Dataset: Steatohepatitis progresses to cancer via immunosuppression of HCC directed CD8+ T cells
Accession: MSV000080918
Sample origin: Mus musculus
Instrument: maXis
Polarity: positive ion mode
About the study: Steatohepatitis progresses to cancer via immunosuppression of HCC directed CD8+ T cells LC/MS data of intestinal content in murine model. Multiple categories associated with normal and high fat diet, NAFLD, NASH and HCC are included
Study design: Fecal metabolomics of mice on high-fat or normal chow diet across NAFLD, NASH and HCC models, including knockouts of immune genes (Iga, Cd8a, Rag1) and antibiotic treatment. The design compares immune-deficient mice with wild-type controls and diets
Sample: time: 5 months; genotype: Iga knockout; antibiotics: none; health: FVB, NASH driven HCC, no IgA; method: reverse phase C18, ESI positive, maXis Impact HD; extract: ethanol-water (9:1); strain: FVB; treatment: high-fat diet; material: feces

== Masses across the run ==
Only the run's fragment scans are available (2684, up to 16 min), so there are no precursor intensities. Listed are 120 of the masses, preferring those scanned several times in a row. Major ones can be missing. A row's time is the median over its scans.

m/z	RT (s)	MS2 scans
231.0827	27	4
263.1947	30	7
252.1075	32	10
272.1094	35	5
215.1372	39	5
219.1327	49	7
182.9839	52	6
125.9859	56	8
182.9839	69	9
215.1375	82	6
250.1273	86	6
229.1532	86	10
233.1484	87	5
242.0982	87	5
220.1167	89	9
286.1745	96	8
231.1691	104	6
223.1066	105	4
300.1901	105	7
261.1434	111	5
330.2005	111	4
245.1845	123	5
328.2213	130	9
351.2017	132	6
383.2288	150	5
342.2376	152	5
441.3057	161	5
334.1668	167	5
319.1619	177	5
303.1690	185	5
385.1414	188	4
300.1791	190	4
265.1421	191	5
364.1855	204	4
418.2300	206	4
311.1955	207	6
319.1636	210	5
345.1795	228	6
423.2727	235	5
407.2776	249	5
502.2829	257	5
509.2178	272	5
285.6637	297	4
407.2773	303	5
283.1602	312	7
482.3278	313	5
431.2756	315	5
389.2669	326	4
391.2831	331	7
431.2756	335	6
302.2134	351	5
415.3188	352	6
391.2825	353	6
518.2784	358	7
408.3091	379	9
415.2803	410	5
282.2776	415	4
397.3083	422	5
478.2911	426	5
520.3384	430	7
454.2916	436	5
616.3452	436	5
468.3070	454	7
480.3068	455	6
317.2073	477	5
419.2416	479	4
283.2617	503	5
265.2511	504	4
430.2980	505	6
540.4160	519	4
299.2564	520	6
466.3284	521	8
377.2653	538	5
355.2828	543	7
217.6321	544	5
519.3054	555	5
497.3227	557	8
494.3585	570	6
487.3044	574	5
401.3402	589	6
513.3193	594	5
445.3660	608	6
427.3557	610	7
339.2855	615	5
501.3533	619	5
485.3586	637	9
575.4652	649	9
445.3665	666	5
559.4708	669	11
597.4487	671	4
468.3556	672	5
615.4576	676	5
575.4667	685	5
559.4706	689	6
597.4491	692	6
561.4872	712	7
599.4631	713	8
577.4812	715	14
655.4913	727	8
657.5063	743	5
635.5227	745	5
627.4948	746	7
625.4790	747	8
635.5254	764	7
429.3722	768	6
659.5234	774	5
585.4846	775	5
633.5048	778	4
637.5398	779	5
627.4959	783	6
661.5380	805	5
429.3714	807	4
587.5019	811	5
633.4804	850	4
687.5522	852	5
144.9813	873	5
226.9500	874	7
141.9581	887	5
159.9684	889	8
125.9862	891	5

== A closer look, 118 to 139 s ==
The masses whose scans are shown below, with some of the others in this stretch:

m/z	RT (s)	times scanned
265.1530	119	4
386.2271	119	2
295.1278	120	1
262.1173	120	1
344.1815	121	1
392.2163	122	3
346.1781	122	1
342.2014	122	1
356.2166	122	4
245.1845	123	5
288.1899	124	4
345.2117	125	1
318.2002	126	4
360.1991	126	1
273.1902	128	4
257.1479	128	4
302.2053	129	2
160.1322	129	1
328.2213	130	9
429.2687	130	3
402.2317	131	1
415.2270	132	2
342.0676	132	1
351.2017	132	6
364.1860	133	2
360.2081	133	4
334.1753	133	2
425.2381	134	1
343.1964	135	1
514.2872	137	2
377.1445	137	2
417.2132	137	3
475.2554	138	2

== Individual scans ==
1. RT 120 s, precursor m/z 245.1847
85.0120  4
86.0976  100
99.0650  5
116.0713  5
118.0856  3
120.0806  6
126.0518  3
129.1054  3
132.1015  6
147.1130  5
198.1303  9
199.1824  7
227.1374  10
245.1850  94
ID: C12H25N2O3+; most likely C12H24N2O3 as [M+H]+. No structure assigned.

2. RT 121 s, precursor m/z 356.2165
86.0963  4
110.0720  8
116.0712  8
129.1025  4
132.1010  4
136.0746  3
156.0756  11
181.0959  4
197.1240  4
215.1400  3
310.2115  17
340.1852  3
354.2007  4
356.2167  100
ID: Tentative composition C17H30N3O5+.
Possible structures for C17H29N3O5 [M+H]+ (probability): NCCCCC(NC1CCC2CCCC2N(CC(=O)O)C1=O)C(=O)O: 10%; none of these: 90%
Peaks: m/z 86.0963 C5H12N+; m/z 129.1025 C6H13N2O+; m/z 132.1010 C6H14NO2+; m/z 136.0746 C8H10NO+; m/z 156.0756 C6H10N3O2+; m/z 181.0959 C9H13N2O2+; m/z 310.2115 C16H28N3O3+; m/z 340.1852 C16H26N3O5+; m/z 356.2167 precursor

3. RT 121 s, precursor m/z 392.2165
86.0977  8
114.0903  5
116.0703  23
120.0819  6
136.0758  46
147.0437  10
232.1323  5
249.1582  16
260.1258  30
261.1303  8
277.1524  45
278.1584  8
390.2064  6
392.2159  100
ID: [M+H]+ of C20H29N3O5; a weak lead is Leu-Tyr-Pro, CC(C)CC(N)C(=O)NC(Cc1ccc(O)cc1)C(=O)N1CCCC1C(=O)O or something close to it. Class: Carboxylic acids and derivatives.
Possible structures for C20H29N3O5 [M+H]+ (probability): Leu-Tyr-Pro, CC(C)CC(N)C(=O)NC(Cc1ccc(O)cc1)C(=O)N1CCCC1C(=O)O: 8%; Ile-Tyr-Pro, CCC(C)C(N)C(=O)NC(Cc1ccc(O)cc1)C(=O)N1CCCC1C(=O)O: 5%; Tyr-Ile-Pro, CCC(C)C(NC(=O)C(N)Cc1ccc(O)cc1)C(=O)N1CCCC1C(=O)O: 4%; Tyr-Leu-Pro, CC(C)CC(NC(=O)C(N)Cc1ccc(O)cc1)C(=O)N1CCCC1C(=O)O: 4%; NCCCCCC(=O)NC(Cc1ccc(O)cc1)C(=O)N1CCCC1C(=O)O (in silico): 3%; none of these: 76%
Peaks: m/z 114.0903 C6H12NO+; m/z 116.0703 C5H10NO2+; m/z 136.0758 C8H10NO+; m/z 147.0437 C9H7O2+; m/z 232.1323 C14H18NO2+; m/z 249.1582 C14H21N2O2+; m/z 260.1258 C15H18NO3+; m/z 277.1524 C15H21N2O3+; m/z 392.2159 precursor

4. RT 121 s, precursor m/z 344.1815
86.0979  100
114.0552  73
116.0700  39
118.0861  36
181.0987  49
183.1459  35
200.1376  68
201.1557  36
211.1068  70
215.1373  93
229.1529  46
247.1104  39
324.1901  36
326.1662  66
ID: Tentative composition C15H26N3O6+. A better scan would help confirm this.

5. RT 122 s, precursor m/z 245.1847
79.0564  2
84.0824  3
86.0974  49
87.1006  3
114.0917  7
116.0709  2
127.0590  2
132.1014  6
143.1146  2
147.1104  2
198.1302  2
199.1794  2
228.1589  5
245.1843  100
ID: Ion formula C12H25N2O3+; adduct and structure open. A better scan would help confirm this.

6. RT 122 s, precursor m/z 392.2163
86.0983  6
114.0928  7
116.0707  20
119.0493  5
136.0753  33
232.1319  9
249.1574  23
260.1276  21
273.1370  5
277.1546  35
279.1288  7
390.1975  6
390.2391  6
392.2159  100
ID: [M+H]+ of C20H29N3O5; a weak lead is Leu-Tyr-Pro, CC(C)CC(N)C(=O)NC(Cc1ccc(O)cc1)C(=O)N1CCCC1C(=O)O or something close to it. Class: Carboxylic acids and derivatives.
Possible structures for C20H29N3O5 [M+H]+ (probability): Leu-Tyr-Pro, CC(C)CC(N)C(=O)NC(Cc1ccc(O)cc1)C(=O)N1CCCC1C(=O)O: 8%; Ile-Tyr-Pro, CCC(C)C(N)C(=O)NC(Cc1ccc(O)cc1)C(=O)N1CCCC1C(=O)O: 5%; Tyr-Ile-Pro, CCC(C)C(NC(=O)C(N)Cc1ccc(O)cc1)C(=O)N1CCCC1C(=O)O: 4%; Tyr-Leu-Pro, CC(C)CC(NC(=O)C(N)Cc1ccc(O)cc1)C(=O)N1CCCC1C(=O)O: 4%; NCCCCCC(=O)NC(Cc1ccc(O)cc1)C(=O)N1CCCC1C(=O)O (in silico): 3%; none of these: 76%
Peaks: m/z 116.0707 C5H10NO2+; m/z 119.0493 C8H7O+; m/z 136.0753 C8H10NO+; m/z 232.1319 C14H18NO2+; m/z 249.1574 C14H21N2O2+; m/z 260.1276 C15H18NO3+; m/z 273.1370 C19H17N2+; m/z 277.1546 C15H21N2O3+; m/z 392.2159 precursor

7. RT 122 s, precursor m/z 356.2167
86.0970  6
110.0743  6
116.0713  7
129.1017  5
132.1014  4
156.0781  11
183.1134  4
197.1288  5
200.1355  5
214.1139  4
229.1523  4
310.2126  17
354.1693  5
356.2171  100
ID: Tentative composition C17H30N3O5+. A better scan would help confirm this.

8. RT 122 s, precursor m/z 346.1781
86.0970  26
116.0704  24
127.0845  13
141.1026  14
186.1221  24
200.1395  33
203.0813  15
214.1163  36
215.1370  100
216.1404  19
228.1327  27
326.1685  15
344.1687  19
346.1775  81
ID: Tentative composition C15H28N3O4S+. A better scan would help confirm this.
Peaks: m/z 86.0970 C5H12N+; m/z 116.0704 C5H10NO2+; m/z 141.1026 C7H13N2O+; m/z 186.1221 C8H16N3O2+; m/z 214.1163 C9H16N3O3+; m/z 215.1370 C10H19N2O3+; m/z 228.1327 C10H18N3O3+; m/z 346.1775 precursor

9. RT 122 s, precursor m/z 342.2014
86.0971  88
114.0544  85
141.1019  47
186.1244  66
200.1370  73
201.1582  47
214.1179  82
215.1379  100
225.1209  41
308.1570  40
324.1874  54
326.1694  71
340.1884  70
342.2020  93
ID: Tentative composition C16H28N3O5+. Another ion of the same compound would help confirm this.

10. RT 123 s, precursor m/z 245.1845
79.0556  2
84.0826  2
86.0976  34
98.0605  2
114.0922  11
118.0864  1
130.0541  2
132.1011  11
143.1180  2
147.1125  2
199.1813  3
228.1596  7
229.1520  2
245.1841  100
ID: Tentative composition C12H25N2O3+. A better scan would help confirm this.

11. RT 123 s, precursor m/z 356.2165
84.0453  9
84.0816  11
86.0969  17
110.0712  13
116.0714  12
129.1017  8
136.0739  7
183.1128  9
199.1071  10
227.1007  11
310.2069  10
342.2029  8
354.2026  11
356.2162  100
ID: Tentative composition C17H30N3O5+. A better scan would help confirm this.

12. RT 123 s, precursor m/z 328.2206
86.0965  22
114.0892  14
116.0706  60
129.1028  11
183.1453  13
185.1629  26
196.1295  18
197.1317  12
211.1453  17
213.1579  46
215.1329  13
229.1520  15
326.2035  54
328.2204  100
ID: [M+H]+ of C16H29N3O4; a weak lead is Ile-Val-Pro, CCC(C)C(N)C(=O)NC(C(=O)N1CCCC1C(=O)O)C(C)C or something close to it.
Possible structures for C16H29N3O4 [M+H]+ (probability): Leu-Val-Pro, CC(C)CC(N)C(=O)NC(C(=O)N1CCCC1C(=O)O)C(C)C: 6%; Ile-Val-Pro, CCC(C)C(N)C(=O)NC(C(=O)N1CCCC1C(=O)O)C(C)C: 6%; none of these: 88%
Peaks: m/z 86.0965 C5H12N+; m/z 116.0706 C5H10NO2+; m/z 185.1629 C10H21N2O+; m/z 196.1295 C6H18N3O4+; m/z 197.1317 C15H17+; m/z 213.1579 C11H21N2O2+; m/z 328.2204 precursor

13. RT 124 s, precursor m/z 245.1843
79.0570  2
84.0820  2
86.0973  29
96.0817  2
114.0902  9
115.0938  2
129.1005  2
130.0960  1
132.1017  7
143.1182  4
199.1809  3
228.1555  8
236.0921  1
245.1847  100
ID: Tentative composition C12H25N2O3+. A better scan would help confirm this.

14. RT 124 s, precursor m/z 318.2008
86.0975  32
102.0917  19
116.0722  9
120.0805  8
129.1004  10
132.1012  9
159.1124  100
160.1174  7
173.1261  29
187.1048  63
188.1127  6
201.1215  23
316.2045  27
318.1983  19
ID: Ion formula C14H28N3O5+; adduct and structure open. A better scan would help confirm this.

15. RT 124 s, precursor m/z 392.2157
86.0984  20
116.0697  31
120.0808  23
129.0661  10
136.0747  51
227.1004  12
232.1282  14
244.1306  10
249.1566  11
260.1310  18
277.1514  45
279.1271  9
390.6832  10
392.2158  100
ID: Tentative composition C20H30N3O5+.
Possible structures for C20H29N3O5 [M+H]+ (probability): Leu-Tyr-Pro, CC(C)CC(N)C(=O)NC(Cc1ccc(O)cc1)C(=O)N1CCCC1C(=O)O: 15%; Ile-Tyr-Pro, CCC(C)C(N)C(=O)NC(Cc1ccc(O)cc1)C(=O)N1CCCC1C(=O)O: 9%; Tyr-Ile-Pro, CCC(C)C(NC(=O)C(N)Cc1ccc(O)cc1)C(=O)N1CCCC1C(=O)O: 7%; Tyr-Leu-Pro, CC(C)CC(NC(=O)C(N)Cc1ccc(O)cc1)C(=O)N1CCCC1C(=O)O: 7%; none of these: 62%
Peaks: m/z 116.0697 C5H10NO2+; m/z 120.0808 C8H10N+; m/z 129.0661 C5H9N2O2+; m/z 136.0747 C8H10NO+; m/z 227.1004 C10H15N2O4+; m/z 232.1282 C9H18N3O4+; m/z 244.1306 C15H18NO2+; m/z 260.1310 C18H16N2+•; m/z 392.2158 precursor

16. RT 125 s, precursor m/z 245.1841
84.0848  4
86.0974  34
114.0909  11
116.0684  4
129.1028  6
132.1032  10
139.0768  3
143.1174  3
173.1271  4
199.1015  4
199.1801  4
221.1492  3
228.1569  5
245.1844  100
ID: C12H25N2O3+; most likely C12H24N2O3 as [M+H]+. No structure assigned.

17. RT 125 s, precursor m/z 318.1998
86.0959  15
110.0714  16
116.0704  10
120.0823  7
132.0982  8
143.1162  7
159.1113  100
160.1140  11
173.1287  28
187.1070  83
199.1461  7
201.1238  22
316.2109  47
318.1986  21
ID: Tentative composition C14H28N3O5+. Class: Carboxylic acids and derivatives.
Peaks: m/z 86.0959 C5H12N+; m/z 110.0714 C5H8N3+; m/z 116.0704 C5H10NO2+; m/z 159.1113 C7H15N2O2+; m/z 173.1287 C8H17N2O2+; m/z 187.1070 C8H15N2O3+; m/z 318.1986 precursor

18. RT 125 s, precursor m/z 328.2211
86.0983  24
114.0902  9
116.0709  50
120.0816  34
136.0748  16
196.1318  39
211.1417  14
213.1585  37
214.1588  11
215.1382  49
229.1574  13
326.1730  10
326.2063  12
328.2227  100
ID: Tentative composition C16H30N3O4+.
Possible structures for C16H29N3O4 [M+H]+ (probability): Ile-Val-Pro, CCC(C)C(N)C(=O)NC(C(=O)N1CCCC1C(=O)O)C(C)C: 15%; Leu-Val-Pro, CC(C)CC(N)C(=O)NC(C(=O)N1CCCC1C(=O)O)C(C)C: 12%; Val-Leu-Pro, CC(C)CC(NC(=O)C(N)C(C)C)C(=O)N1CCCC1C(=O)O: 5%; Val-Ile-Pro, CCC(C)C(NC(=O)C(N)C(C)C)C(=O)N1CCCC1C(=O)O: 5%; none of these: 63%
Peaks: m/z 114.0902 C6H12NO+; m/z 116.0709 C5H10NO2+; m/z 136.0748 C8H10NO+; m/z 196.1318 C11H18NO2+; m/z 213.1585 C11H21N2O2+; m/z 214.1588 C15H20N+; m/z 215.1382 C10H19N2O3+; m/z 229.1574 C14H19N3+•; m/z 328.2227 precursor

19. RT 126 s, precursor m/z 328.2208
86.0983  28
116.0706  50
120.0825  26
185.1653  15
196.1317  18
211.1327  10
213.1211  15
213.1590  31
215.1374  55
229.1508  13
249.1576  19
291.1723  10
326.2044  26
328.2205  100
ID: C16H30N3O4+; most likely C16H29N3O4 as [M+H]+. No structure assigned.

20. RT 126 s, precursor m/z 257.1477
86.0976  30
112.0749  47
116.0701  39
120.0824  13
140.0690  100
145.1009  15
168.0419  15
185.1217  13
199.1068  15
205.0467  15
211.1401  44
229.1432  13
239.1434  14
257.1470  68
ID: Tentative composition C12H21N2O4+. A better scan would help confirm this.
Peaks: m/z 112.0749 C6H10NO+; m/z 116.0701 C5H10NO2+; m/z 140.0690 C7H10NO2+; m/z 145.1009 C11H13+; m/z 168.0419 C8H8O4+•; m/z 199.1068 C9H15N2O3+; m/z 257.1470 precursor

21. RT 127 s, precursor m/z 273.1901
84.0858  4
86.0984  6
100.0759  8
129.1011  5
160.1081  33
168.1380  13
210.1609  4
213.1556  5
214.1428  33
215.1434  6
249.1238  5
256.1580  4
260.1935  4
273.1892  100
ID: C12H25N4O3+; most likely C12H24N4O3 as [M+H]+. No structure assigned. Class: Carboxylic acids and derivatives. A better scan would help confirm this.
Possible structures for C12H24N4O3 [M+H]+ (probability): CCC(C)C(NC(=O)CCCCNC(=N)N)C(=O)O (in silico): 10%; CC(C)CC(NC(=O)CCCCNC(=N)N)C(=O)O (in silico): 6%; none of these: 84%
Peaks: m/z 100.0759 C5H10NO+; m/z 129.1011 C6H13N2O+; m/z 160.1081 C6H14N3O2+; m/z 168.1380 C10H18NO+; m/z 214.1428 C11H20NO3+; m/z 273.1892 precursor

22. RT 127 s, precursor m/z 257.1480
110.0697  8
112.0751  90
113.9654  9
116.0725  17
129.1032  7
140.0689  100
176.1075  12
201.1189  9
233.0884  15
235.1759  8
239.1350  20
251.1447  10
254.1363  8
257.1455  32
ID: Tentative composition C12H21N2O4+.

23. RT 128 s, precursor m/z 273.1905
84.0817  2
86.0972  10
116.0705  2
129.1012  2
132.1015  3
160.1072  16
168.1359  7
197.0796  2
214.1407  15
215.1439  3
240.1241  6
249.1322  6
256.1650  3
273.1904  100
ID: C12H25N4O3+; most likely C12H24N4O3 as [M+H]+. No structure assigned. Class: Carboxylic acids and derivatives. A better scan would help confirm this.
Possible structures for C12H24N4O3 [M+H]+ (probability): CCC(C)C(NC(=O)CCCCNC(=N)N)C(=O)O (in silico): 11%; CC(C)CC(NC(=O)CCCCNC(=N)N)C(=O)O (in silico): 7%; none of these: 82%
Peaks: m/z 116.0705 C5H10NO2+; m/z 129.1012 C6H13N2O+; m/z 132.1015 C6H14NO2+; m/z 160.1072 C6H14N3O2+; m/z 256.1650 C12H22N3O3+; m/z 273.1904 precursor

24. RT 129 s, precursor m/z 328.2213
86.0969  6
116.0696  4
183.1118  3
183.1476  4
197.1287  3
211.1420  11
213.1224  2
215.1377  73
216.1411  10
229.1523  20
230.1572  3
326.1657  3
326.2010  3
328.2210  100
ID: [M+H]+ of C16H29N3O4; a weak lead is Ile-Pro-Val, CCC(C)C(N)C(=O)N1CCCC1C(=O)NC(C(=O)O)C(C)C or something close to it.
Possible structures for C16H29N3O4 [M+H]+ (probability): Ile-Pro-Val, CCC(C)C(N)C(=O)N1CCCC1C(=O)NC(C(=O)O)C(C)C: 14%; Leu-Pro-Val, CC(C)CC(N)C(=O)N1CCCC1C(=O)NC(C(=O)O)C(C)C: 6%; Leu-Val-Pro, CC(C)CC(N)C(=O)NC(C(=O)N1CCCC1C(=O)O)C(C)C: 3%; none of these: 77%
Peaks: m/z 86.0969 C5H12N+; m/z 116.0696 C5H10NO2+; m/z 183.1118 C9H15N2O2+; m/z 183.1476 C10H19N2O+; m/z 197.1287 C10H17N2O2+; m/z 211.1420 C11H19N2O2+; m/z 215.1377 C10H19N2O3+; m/z 229.1523 C11H21N2O3+; m/z 328.2210 precursor

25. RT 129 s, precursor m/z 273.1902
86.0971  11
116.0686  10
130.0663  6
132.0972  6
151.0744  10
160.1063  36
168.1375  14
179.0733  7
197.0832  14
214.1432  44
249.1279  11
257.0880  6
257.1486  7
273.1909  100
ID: Ion formula C12H25N4O3+; adduct and structure open. A better scan would help confirm this.

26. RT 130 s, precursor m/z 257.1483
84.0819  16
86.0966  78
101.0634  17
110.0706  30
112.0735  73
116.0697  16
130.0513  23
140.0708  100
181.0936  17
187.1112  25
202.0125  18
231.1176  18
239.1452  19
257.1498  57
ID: Tentative composition C12H21N2O4+.

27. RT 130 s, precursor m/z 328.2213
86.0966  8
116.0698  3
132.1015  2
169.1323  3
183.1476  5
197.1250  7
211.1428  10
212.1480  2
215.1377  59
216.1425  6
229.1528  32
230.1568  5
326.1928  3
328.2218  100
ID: C16H30N3O4+; most likely C16H29N3O4 as [M+H]+. No structure assigned.
Possible structures for C16H29N3O4 [M+H]+ (probability): Ile-Pro-Val, CCC(C)C(N)C(=O)N1CCCC1C(=O)NC(C(=O)O)C(C)C: 28%; Leu-Pro-Val, CC(C)CC(N)C(=O)N1CCCC1C(=O)NC(C(=O)O)C(C)C: 14%; Diprotin B, CC(C)CC(NC(=O)C1CCCN1C(=O)C(N)C(C)C)C(=O)O: 8%; CCC(C)C(NC(=O)C1CCCN1C(=O)C(N)C(C)C)C(=O)O: 6%; none of these: 44%
Peaks: m/z 86.0966 C5H12N+; m/z 116.0698 C5H10NO2+; m/z 169.1323 C9H17N2O+; m/z 183.1476 C10H19N2O+; m/z 211.1428 C11H19N2O2+; m/z 215.1377 C10H19N2O3+; m/z 229.1528 C11H21N2O3+; m/z 328.2218 precursor

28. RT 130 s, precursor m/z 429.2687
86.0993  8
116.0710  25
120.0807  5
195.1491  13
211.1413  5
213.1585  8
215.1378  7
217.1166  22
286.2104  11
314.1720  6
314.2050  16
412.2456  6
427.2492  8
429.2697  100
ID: Tentative composition C20H37N4O6+.
Peaks: m/z 116.0710 C5H10NO2+; m/z 120.0807 C8H10N+; m/z 195.1491 C11H19N2O+; m/z 213.1585 C11H21N2O2+; m/z 215.1378 C10H19N2O3+; m/z 217.1166 C9H17N2O4+; m/z 286.2104 C14H28N3O3+; m/z 314.2050 C15H28N3O4+; m/z 429.2697 precursor

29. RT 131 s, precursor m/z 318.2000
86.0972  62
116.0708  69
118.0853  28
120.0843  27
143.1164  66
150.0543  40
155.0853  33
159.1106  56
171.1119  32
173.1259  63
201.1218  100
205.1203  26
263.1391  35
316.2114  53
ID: Low-mass fragments fit 155.0853 C12H11+, 118.0853 C5H12NO2+, 116.0708 C5H10NO2+. Formula candidates: C14H28N3O5+ 0.08. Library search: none.

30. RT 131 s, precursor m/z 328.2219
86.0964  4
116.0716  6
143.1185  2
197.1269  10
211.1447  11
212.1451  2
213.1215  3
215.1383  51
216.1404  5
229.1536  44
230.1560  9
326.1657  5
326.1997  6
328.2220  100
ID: C16H30N3O4+; most likely C16H29N3O4 as [M+H]+. No structure assigned.
Possible structures for C16H29N3O4 [M+H]+ (probability): Ile-Pro-Val, CCC(C)C(N)C(=O)N1CCCC1C(=O)NC(C(=O)O)C(C)C: 28%; Leu-Pro-Val, CC(C)CC(N)C(=O)N1CCCC1C(=O)NC(C(=O)O)C(C)C: 14%; Diprotin B, CC(C)CC(NC(=O)C1CCCN1C(=O)C(N)C(C)C)C(=O)O: 8%; CCC(C)C(NC(=O)C1CCCN1C(=O)C(N)C(C)C)C(=O)O: 6%; none of these: 44%
Peaks: m/z 86.0964 C5H12N+; m/z 197.1269 C10H17N2O2+; m/z 213.1215 C10H17N2O3+; m/z 215.1383 C10H19N2O3+; m/z 229.1536 C11H21N2O3+; m/z 328.2220 precursor

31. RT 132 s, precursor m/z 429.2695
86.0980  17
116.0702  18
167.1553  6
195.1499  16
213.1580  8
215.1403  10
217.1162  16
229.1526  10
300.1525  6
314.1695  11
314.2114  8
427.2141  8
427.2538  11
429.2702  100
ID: Ion formula C20H37N4O6+; adduct and structure open. Class: Polypeptides. A better scan would help confirm this.
Peaks: m/z 116.0702 C5H10NO2+; m/z 213.1580 C11H21N2O2+; m/z 215.1403 C13H17N3+•; m/z 217.1162 C9H17N2O4+; m/z 229.1526 C11H21N2O3+; m/z 300.1525 C13H22N3O5+; m/z 314.1695 C14H24N3O5+; m/z 429.2702 precursor

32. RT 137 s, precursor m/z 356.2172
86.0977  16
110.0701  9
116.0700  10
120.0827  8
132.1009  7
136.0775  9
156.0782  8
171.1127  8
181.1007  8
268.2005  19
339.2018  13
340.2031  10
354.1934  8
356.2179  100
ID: Tentative composition C17H30N3O5+. A better scan would help confirm this.

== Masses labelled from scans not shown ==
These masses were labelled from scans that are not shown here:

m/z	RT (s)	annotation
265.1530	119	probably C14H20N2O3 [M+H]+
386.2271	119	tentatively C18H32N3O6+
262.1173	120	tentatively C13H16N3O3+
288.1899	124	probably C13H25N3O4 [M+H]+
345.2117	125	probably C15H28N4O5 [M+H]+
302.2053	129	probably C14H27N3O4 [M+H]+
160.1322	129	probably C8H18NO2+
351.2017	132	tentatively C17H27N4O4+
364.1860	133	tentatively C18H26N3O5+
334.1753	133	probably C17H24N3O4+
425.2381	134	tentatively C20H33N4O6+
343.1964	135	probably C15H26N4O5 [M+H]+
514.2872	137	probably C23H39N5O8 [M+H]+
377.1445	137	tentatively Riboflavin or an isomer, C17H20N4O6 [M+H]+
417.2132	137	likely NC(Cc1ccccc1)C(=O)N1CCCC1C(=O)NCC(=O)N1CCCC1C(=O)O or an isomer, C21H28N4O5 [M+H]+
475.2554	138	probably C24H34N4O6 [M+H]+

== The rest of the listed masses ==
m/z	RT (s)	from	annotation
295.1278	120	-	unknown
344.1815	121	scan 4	tentatively C15H26N3O6+
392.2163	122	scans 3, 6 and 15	tentatively Leu-Tyr-Pro or an isomer, C20H29N3O5 [M+H]+
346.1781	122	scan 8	tentatively C15H28N3O4S+
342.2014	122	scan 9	tentatively C16H28N3O5+
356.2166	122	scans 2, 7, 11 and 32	tentatively C17H30N3O5+
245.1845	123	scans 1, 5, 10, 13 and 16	probably C12H24N2O3 [M+H]+
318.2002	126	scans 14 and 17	probably C14H28N3O5+
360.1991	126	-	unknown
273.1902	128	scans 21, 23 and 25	probably C12H24N4O3 [M+H]+
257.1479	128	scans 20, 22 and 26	tentatively C12H21N2O4+
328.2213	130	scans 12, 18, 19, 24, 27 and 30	tentatively Ile-Val-Pro or an isomer, C16H29N3O4 [M+H]+
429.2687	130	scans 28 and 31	tentatively C20H37N4O6+
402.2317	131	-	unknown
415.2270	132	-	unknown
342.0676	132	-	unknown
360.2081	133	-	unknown